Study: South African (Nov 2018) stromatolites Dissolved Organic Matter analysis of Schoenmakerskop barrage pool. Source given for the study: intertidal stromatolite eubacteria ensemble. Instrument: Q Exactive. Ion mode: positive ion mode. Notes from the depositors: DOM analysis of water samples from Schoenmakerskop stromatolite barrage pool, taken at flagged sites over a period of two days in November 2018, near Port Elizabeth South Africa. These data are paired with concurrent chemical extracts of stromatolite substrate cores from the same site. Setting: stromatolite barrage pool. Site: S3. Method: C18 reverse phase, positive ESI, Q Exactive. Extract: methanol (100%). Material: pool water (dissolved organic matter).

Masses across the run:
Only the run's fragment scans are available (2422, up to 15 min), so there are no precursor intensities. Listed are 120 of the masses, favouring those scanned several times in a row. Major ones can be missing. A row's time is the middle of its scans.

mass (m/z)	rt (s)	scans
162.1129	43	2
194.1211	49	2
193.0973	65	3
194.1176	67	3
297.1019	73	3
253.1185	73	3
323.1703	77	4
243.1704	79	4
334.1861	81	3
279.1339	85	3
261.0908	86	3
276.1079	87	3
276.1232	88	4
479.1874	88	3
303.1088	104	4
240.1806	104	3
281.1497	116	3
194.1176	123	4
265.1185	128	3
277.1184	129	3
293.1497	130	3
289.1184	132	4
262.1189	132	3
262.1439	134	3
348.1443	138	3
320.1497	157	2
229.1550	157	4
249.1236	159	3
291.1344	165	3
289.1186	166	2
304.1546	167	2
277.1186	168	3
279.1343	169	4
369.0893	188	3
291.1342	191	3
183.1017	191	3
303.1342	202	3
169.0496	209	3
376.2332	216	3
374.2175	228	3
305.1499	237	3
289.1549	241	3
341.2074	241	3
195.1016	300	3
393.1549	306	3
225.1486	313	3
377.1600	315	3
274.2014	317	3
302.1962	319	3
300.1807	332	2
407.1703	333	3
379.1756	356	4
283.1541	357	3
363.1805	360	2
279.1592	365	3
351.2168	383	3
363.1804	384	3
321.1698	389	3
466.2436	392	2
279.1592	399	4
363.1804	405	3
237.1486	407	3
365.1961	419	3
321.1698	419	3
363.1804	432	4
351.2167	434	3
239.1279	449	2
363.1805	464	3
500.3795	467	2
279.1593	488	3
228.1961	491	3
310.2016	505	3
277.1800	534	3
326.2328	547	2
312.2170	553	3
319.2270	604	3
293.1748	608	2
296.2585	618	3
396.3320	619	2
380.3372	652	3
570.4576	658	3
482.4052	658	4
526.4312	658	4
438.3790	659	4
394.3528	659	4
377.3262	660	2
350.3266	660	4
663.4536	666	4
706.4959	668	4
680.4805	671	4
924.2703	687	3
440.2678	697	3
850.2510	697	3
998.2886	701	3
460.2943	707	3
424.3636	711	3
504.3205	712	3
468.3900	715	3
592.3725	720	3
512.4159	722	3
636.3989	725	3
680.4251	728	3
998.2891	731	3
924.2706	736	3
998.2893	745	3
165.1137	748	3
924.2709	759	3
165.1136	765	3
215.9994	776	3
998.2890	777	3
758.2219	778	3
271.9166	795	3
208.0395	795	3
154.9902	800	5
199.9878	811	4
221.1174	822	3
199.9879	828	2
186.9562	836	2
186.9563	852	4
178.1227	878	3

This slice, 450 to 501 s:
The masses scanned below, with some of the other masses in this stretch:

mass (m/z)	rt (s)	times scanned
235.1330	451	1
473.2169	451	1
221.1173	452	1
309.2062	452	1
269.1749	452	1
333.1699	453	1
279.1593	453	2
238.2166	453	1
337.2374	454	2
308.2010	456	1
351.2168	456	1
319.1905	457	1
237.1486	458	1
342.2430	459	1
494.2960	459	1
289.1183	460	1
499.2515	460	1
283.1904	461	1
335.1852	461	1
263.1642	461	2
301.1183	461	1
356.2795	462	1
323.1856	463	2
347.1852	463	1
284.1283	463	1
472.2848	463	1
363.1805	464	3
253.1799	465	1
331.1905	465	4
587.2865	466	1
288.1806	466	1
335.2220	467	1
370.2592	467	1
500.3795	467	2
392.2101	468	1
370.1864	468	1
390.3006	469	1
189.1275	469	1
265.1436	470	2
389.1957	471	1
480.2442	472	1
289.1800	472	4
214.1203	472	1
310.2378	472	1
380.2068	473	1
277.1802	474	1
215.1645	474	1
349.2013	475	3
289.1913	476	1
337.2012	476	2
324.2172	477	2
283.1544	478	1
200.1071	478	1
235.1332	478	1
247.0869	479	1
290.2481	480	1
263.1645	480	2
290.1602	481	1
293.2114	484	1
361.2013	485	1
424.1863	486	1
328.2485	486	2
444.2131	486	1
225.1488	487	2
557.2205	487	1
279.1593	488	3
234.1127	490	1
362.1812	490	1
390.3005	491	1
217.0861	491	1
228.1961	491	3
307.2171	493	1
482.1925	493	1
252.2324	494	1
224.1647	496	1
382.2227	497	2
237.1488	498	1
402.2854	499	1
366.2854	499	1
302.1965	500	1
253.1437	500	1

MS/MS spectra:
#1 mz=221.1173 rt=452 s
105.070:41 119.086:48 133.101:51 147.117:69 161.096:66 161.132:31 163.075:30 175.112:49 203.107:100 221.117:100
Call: Ion C13H17O3+, likely [M+H]+ of C13H16O3; structure open.
Peak formulas, by exact mass:
221.117 C13H17O3+ precursor
203.107 C13H15O2+
175.112 C12H15O+
163.075 C10H11O2+
161.096 C11H13O+
147.117 C11H15+
133.101 C10H13+
119.086 C9H11+
105.070 C8H9+

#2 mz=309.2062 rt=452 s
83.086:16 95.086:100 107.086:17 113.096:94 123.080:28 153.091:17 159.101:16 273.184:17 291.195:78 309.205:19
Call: Composition C18H29O4+; not identified further.
Peak formulas, by exact mass:
309.205 C18H29O4+ precursor
291.195 C18H27O3+
273.184 C18H25O2+
159.101 C8H15O3+
153.091 C9H13O2+
123.080 C8H11O+
113.096 C7H13O+
107.086 C8H11+
95.086 C7H11+
83.086 C6H11+

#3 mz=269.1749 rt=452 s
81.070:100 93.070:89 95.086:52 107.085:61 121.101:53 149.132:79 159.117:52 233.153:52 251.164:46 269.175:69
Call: Composition C15H25O4+; not identified further.
Peak formulas, by exact mass:
269.175 C15H25O4+ precursor
251.164 C15H23O3+
233.153 C15H21O2+
159.117 C12H15+
149.132 C11H17+
107.085 C8H11+
95.086 C7H11+
93.070 C7H9+
81.070 C6H9+

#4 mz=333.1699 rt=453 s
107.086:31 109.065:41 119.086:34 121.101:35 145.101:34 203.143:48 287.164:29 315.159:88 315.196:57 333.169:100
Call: Composition C19H25O5+; not identified further.
Peak formulas, by exact mass:
333.169 C19H25O5+ precursor
315.159 C19H23O4+
287.164 C18H23O3+
203.143 C14H19O+
145.101 C11H13+
119.086 C9H11+
109.065 C7H9O+
107.086 C8H11+

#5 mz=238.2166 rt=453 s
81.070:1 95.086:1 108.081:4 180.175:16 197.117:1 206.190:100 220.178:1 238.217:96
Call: Composition C15H28NO+; not identified further.
Peak formulas, by exact mass:
238.217 C15H28NO+ precursor
206.190 C14H24N+
180.175 C12H22N+
108.081 C7H10N+

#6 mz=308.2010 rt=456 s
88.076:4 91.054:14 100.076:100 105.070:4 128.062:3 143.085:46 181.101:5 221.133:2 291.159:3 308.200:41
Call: Composition C21H26NO+; not identified further.
Ranked candidates for C21H27NO2 [M+H-H2O]+:
CCC(=O)N(C)CC(C)C(O)(Cc1ccccc1)c1ccccc1 (0.04)
3-methyl-4-morpholin-4-yl-1,2-diphenylbutan-2-ol, CC(CN1CCOCC1)C(O)(Cc1ccccc1)c1ccccc1 (0.03)
Norpropoxyphene, CCC(=O)OC(Cc1ccccc1)(c1ccccc1)C(C)CNC (0.03)
other (0.90)
Peak formulas, by exact mass:
308.200 C21H26NO+ precursor
181.101 C14H13+
143.085 C11H11+
100.076 C5H10NO+
91.054 C7H7+

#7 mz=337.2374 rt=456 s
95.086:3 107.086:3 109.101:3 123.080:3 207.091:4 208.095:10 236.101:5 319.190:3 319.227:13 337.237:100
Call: Composition C20H33O4+; not identified further.
Peak formulas, by exact mass:
337.237 C20H33O4+ precursor
319.227 C20H31O3+
123.080 C8H11O+
109.101 C8H13+
107.086 C8H11+
95.086 C7H11+

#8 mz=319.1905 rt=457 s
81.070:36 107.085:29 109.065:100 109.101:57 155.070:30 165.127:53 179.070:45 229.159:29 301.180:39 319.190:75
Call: Composition C19H27O4+; not identified further.
Peak formulas, by exact mass:
319.190 C19H27O4+ precursor
301.180 C19H25O3+
229.159 C16H21O+
179.070 C10H11O3+
165.127 C11H17O+
155.070 C8H11O3+
109.101 C8H13+
109.065 C7H9O+
107.085 C8H11+
81.070 C6H9+

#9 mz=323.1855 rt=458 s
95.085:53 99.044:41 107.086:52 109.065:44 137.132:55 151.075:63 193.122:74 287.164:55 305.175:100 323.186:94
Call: Composition C18H27O5+; not identified further.
Peak formulas, by exact mass:
323.186 C18H27O5+ precursor
305.175 C18H25O4+
287.164 C18H23O3+
193.122 C12H17O2+
151.075 C9H11O2+
137.132 C10H17+
109.065 C7H9O+
107.086 C8H11+
99.044 C5H7O2+
95.085 C7H11+

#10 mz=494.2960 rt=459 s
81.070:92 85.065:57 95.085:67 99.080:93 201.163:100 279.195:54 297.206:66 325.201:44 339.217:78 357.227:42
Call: Ion C23H44NO10+, likely [M+NH4]+ of C23H40O10; structure open.
Peak formulas, by exact mass:
357.227 C19H33O6+
297.206 C17H29O4+
201.163 C15H21+
99.080 C6H11O+
95.085 C7H11+
85.065 C5H9O+
81.070 C6H9+

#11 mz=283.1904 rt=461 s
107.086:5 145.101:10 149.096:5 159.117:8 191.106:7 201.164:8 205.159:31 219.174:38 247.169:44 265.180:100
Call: Ion C16H27O4+, likely [M+H]+ of C16H26O4; structure open.
Peak formulas, by exact mass:
265.180 C16H25O3+
247.169 C16H23O2+
219.174 C15H23O+
205.159 C14H21O+
201.164 C15H21+
149.096 C10H13O+
145.101 C11H13+
107.086 C8H11+

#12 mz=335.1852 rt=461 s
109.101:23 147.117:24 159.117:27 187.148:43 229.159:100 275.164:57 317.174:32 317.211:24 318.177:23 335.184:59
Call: Composition C19H27O5+; not identified further.
Peak formulas, by exact mass:
335.184 C19H27O5+ precursor
317.174 C19H25O4+
275.164 C17H23O3+
229.159 C16H21O+
187.148 C14H19+
159.117 C12H15+
147.117 C11H15+
109.101 C8H13+

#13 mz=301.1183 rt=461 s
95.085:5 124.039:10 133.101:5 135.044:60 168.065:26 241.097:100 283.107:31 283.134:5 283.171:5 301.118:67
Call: Composition C16H17N2O4+; not identified further.
Peak formulas, by exact mass:
301.118 C16H17N2O4+ precursor
283.107 C16H15N2O3+
241.097 C14H13N2O2+
168.065 C8H10NO3+
135.044 C8H7O2+
133.101 C10H13+
124.039 C6H6NO2+
95.085 C7H11+

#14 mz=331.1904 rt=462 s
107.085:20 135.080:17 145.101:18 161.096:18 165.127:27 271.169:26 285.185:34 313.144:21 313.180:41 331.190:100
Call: Composition C20H27O4+; not identified further.
Peak formulas, by exact mass:
331.190 C20H27O4+ precursor
313.180 C20H25O3+
285.185 C19H25O2+
271.169 C18H23O2+
165.127 C11H17O+
161.096 C11H13O+
145.101 C11H13+
135.080 C9H11O+
107.085 C8H11+

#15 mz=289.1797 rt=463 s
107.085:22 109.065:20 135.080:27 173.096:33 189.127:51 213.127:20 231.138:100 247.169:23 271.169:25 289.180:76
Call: Composition C18H25O3+; not identified further.
Peak formulas, by exact mass:
289.180 C18H25O3+ precursor
271.169 C18H23O2+
247.169 C16H23O2+
231.138 C15H19O2+
213.127 C15H17O+
189.127 C13H17O+
173.096 C12H13O+
135.080 C9H11O+
109.065 C7H9O+
107.085 C8H11+

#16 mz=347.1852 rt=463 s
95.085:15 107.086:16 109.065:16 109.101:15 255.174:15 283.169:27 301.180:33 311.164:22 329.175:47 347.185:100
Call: Composition C20H27O5+; not identified further.
Peak formulas, by exact mass:
347.185 C20H27O5+ precursor
329.175 C20H25O4+
311.164 C20H23O3+
301.180 C19H25O3+
283.169 C19H23O2+
255.174 C18H23O+
109.101 C8H13+
109.065 C7H9O+
107.086 C8H11+
95.085 C7H11+

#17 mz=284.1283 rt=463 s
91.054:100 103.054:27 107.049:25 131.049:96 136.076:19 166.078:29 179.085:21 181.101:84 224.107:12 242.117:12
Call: Ion C17H18NO3+, likely [M+H]+ of C17H17NO3; structure open.
Peak formulas, by exact mass:
242.117 C15H16NO2+
224.107 C15H14NO+
181.101 C14H13+
179.085 C14H11+
166.078 C13H10+•
136.076 C8H10NO+
131.049 C9H7O+
107.049 C7H7O+
103.054 C8H7+
91.054 C7H7+

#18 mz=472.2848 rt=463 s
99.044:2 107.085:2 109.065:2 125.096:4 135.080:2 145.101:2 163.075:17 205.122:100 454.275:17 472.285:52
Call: Ion C31H38NO3+, likely [M+H]+ of C31H37NO3; structure open.
Peak formulas, by exact mass:
472.285 C31H38NO3+ precursor
454.275 C31H36NO2+
205.122 C13H17O2+
163.075 C10H11O2+

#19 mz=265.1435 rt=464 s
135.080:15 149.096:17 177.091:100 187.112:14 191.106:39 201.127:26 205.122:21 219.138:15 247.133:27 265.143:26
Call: Composition C15H21O4+; not identified further.
Peak formulas, by exact mass:
265.143 C15H21O4+ precursor
247.133 C15H19O3+
219.138 C14H19O2+
205.122 C13H17O2+
201.127 C14H17O+
191.106 C12H15O2+
187.112 C13H15O+
177.091 C11H13O2+
149.096 C10H13O+
135.080 C9H11O+

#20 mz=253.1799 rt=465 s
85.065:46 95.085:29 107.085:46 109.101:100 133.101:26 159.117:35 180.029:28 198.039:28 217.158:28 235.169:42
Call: Composition C15H25O3+; not identified further.
Peak formulas, by exact mass:
235.169 C15H23O2+
217.158 C15H21O+
159.117 C12H15+
133.101 C10H13+
109.101 C8H13+
107.085 C8H11+
95.085 C7H11+
85.065 C5H9O+

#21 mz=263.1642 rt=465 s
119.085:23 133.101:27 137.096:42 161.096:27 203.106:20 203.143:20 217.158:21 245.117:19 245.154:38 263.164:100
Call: Composition C16H23O3+; not identified further.
Peak formulas, by exact mass:
263.164 C16H23O3+ precursor
245.154 C16H21O2+
217.158 C15H21O+
203.143 C14H19O+
203.106 C13H15O2+
161.096 C11H13O+
137.096 C9H13O+
133.101 C10H13+
119.085 C9H11+

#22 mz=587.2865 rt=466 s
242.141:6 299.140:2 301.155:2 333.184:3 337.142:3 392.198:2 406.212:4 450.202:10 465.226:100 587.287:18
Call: Ion C33H39N4O6+, likely [M+H]+ of C33H38N4O6; structure open.
Peak formulas, by exact mass:
587.287 C33H39N4O6+ precursor
450.202 C25H28N3O5+

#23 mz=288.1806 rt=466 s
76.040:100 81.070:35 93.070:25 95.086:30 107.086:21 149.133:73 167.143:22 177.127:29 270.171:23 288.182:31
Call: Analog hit: 3-hydroxyundecanoyl glycine | CCCCCCCCC(O)CC(=O)NCC(=O)O | [M+H]+ | delta +27.9949 | +CO. So [M+H]+ of C14H25NO5. Treat the relationship as a lead only.
Peak formulas, by exact mass:
288.182 C14H26NO5+ precursor
270.171 C14H24NO4+
177.127 C12H17O+
167.143 C11H19O+
149.133 C11H17+
107.086 C8H11+
95.086 C7H11+
93.070 C7H9+
81.070 C6H9+
76.040 C2H6NO2+

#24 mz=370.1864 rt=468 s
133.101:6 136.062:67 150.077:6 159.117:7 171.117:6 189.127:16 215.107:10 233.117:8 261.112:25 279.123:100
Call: Ion C18H28NO7+, likely [M+NH4]+ of C18H24O7; structure open.
Peak formulas, by exact mass:
279.123 C15H19O5+
261.112 C15H17O4+
233.117 C14H17O3+
189.127 C13H17O+
171.117 C13H15+
159.117 C12H15+
133.101 C10H13+

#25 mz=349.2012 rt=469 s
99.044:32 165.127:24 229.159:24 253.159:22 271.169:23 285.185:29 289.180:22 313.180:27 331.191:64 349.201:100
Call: Composition C20H29O5+; not identified further.
Peak formulas, by exact mass:
349.201 C20H29O5+ precursor
331.191 C20H27O4+
313.180 C20H25O3+
289.180 C18H25O3+
285.185 C19H25O2+
271.169 C18H23O2+
253.159 C18H21O+
229.159 C16H21O+
165.127 C11H17O+
99.044 C5H7O2+

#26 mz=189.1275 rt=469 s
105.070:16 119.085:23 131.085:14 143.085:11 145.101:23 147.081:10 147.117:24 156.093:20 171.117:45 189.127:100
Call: Composition C13H17O+; not identified further.
Peak formulas, by exact mass:
189.127 C13H17O+ precursor
171.117 C13H15+
156.093 C12H12+•
147.117 C11H15+
147.081 C10H11O+
145.101 C11H13+
143.085 C11H11+
131.085 C10H11+
119.085 C9H11+
105.070 C8H9+

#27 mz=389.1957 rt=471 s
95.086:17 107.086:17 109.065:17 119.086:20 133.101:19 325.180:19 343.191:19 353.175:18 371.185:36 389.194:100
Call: Composition C22H29O6+; not identified further.
Peak formulas, by exact mass:
389.194 C22H29O6+ precursor
371.185 C22H27O5+
353.175 C22H25O4+
343.191 C21H27O4+
325.180 C21H25O3+
133.101 C10H13+
119.086 C9H11+
109.065 C7H9O+
107.086 C8H11+
95.086 C7H11+

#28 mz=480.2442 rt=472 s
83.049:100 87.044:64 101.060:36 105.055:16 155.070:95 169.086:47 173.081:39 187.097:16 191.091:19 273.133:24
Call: Ion C21H38NO11+, likely [M+NH4]+ of C21H34O11; structure open. Likely class: Carboxylic acids and derivatives.
Peak formulas, by exact mass:
273.133 C13H21O6+
191.091 C8H15O5+
187.097 C9H15O4+
173.081 C8H13O4+
169.086 C9H13O3+
155.070 C8H11O3+
105.055 C4H9O3+
101.060 C5H9O2+
87.044 C4H7O2+
83.049 C5H7O+

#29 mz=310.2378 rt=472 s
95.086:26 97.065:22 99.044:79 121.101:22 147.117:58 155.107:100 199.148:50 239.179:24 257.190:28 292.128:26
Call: Ion C18H32NO3+, likely [M+NH4]+ of C18H28O3; structure open.
Peak formulas, by exact mass:
257.190 C18H25O+
239.179 C18H23+
199.148 C15H19+
155.107 C9H15O2+
147.117 C11H15+
99.044 C5H7O2+
97.065 C6H9O+
95.086 C7H11+

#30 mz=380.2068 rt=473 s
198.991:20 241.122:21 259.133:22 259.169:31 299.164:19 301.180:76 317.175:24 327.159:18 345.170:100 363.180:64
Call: Ion C20H30NO6+, likely [M+NH4]+ of C20H26O6; structure open.
Peak formulas, by exact mass:
363.180 C20H27O6+
345.170 C20H25O5+
327.159 C20H23O4+
317.175 C19H25O4+
301.180 C19H25O3+
299.164 C19H23O3+
259.169 C17H23O2+
259.133 C16H19O3+

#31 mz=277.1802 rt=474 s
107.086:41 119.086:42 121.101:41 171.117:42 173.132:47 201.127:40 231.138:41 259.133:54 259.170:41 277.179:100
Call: Composition C17H25O3+; not identified further.
Peak formulas, by exact mass:
277.179 C17H25O3+ precursor
259.170 C17H23O2+
231.138 C15H19O2+
201.127 C14H17O+
173.132 C13H17+
171.117 C13H15+
119.086 C9H11+
107.086 C8H11+

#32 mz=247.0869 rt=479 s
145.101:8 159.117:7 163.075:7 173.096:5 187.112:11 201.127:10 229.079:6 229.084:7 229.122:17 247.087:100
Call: Fragments with one fitting formula: 159.117 C12H15+, 145.101 C11H13+.

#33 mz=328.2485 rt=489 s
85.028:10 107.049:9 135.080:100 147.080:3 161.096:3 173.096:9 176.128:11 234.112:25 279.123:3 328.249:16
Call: Composition C18H34NO4+; not identified further. This scan alone may not settle the call.
Peak formulas, by exact mass:
328.249 C18H34NO4+ precursor
176.128 C8H18NO3+
173.096 C12H13O+
135.080 C9H11O+
107.049 C7H7O+
85.028 C4H5O2+

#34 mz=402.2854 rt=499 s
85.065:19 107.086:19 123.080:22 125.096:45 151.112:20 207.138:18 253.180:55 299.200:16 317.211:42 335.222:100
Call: Ion C21H40NO6+, likely [M+NH4]+ of C21H36O6; structure open.
Peak formulas, by exact mass:
335.222 C20H31O4+
317.211 C20H29O3+
299.200 C20H27O2+
253.180 C15H25O3+
207.138 C13H19O2+
151.112 C10H15O+
125.096 C8H13O+
123.080 C8H11O+
107.086 C8H11+
85.065 C5H9O+

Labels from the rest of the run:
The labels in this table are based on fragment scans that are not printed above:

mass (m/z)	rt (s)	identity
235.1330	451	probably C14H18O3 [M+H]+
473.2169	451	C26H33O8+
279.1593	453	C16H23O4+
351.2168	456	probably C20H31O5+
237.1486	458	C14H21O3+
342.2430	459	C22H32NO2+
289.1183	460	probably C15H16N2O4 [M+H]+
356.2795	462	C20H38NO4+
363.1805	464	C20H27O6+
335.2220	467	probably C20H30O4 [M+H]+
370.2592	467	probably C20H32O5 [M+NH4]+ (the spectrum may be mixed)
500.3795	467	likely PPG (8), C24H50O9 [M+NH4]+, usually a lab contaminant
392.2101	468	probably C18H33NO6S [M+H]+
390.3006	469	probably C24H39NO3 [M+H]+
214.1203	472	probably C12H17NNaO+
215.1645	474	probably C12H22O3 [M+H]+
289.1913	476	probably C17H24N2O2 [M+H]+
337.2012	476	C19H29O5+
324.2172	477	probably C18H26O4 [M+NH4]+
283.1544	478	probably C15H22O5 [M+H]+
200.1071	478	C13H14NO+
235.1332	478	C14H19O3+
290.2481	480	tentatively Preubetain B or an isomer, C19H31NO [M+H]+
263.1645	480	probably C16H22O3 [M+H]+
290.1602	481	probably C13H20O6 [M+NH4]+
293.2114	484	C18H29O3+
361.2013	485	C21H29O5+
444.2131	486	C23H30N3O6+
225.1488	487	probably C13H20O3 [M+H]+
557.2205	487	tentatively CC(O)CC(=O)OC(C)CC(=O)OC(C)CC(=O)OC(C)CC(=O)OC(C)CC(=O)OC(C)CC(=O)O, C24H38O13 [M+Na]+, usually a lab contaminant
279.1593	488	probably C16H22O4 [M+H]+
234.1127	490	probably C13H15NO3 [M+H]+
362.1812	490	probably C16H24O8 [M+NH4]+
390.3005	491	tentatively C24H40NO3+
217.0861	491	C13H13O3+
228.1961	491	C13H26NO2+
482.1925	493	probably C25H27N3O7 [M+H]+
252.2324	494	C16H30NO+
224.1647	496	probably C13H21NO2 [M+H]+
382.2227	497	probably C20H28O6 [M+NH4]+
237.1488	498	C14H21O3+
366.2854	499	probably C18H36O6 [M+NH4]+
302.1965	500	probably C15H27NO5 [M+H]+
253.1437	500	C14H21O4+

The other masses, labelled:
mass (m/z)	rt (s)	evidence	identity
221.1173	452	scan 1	probably C13H16O3 [M+H]+
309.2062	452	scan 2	C18H29O4+
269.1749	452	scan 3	C15H25O4+
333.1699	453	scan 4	C19H25O5+
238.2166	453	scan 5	C15H28NO+
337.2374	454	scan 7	C20H33O4+
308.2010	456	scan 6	C21H26NO+
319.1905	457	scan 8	C19H27O4+
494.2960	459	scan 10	probably C23H40O10 [M+NH4]+
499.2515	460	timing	probably [M+Na]+ of the molecule that gives 494.2960 (C23H40O10)
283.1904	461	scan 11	probably C16H26O4 [M+H]+
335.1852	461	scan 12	C19H27O5+
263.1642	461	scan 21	C16H23O3+
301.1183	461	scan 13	C16H17N2O4+
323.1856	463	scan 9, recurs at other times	C18H27O5+ (perhaps background, or a peak's tail)
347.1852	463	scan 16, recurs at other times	C20H27O5+ (perhaps background, or a peak's tail)
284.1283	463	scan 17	probably C17H17NO3 [M+H]+
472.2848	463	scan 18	probably C31H37NO3 [M+H]+
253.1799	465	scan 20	C15H25O3+
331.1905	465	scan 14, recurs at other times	C20H27O4+ (perhaps background, or a peak's tail)
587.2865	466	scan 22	probably C33H38N4O6 [M+H]+
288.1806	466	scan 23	probably C14H25NO5 [M+H]+
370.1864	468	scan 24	probably C18H24O7 [M+NH4]+
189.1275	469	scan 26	C13H17O+
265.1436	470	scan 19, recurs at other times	C15H21O4+ (perhaps background, or a peak's tail)
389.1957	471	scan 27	C22H29O6+
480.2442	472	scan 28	probably C21H34O11 [M+NH4]+
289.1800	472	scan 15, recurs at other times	C18H25O3+ (perhaps background, or a peak's tail)
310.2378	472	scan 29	probably C18H28O3 [M+NH4]+
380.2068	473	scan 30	probably C20H26O6 [M+NH4]+
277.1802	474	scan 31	C17H25O3+
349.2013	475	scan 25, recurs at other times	C20H29O5+ (perhaps background, or a peak's tail)
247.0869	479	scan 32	unknown
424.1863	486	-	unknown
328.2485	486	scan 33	probably C18H34NO4+
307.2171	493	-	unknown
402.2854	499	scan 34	probably C21H36O6 [M+NH4]+

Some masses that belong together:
- At 459 s, 2 masses probably come from one molecule, C23H40O10: 494.2960 [M+NH4]+ and 499.2515 [M+Na]+.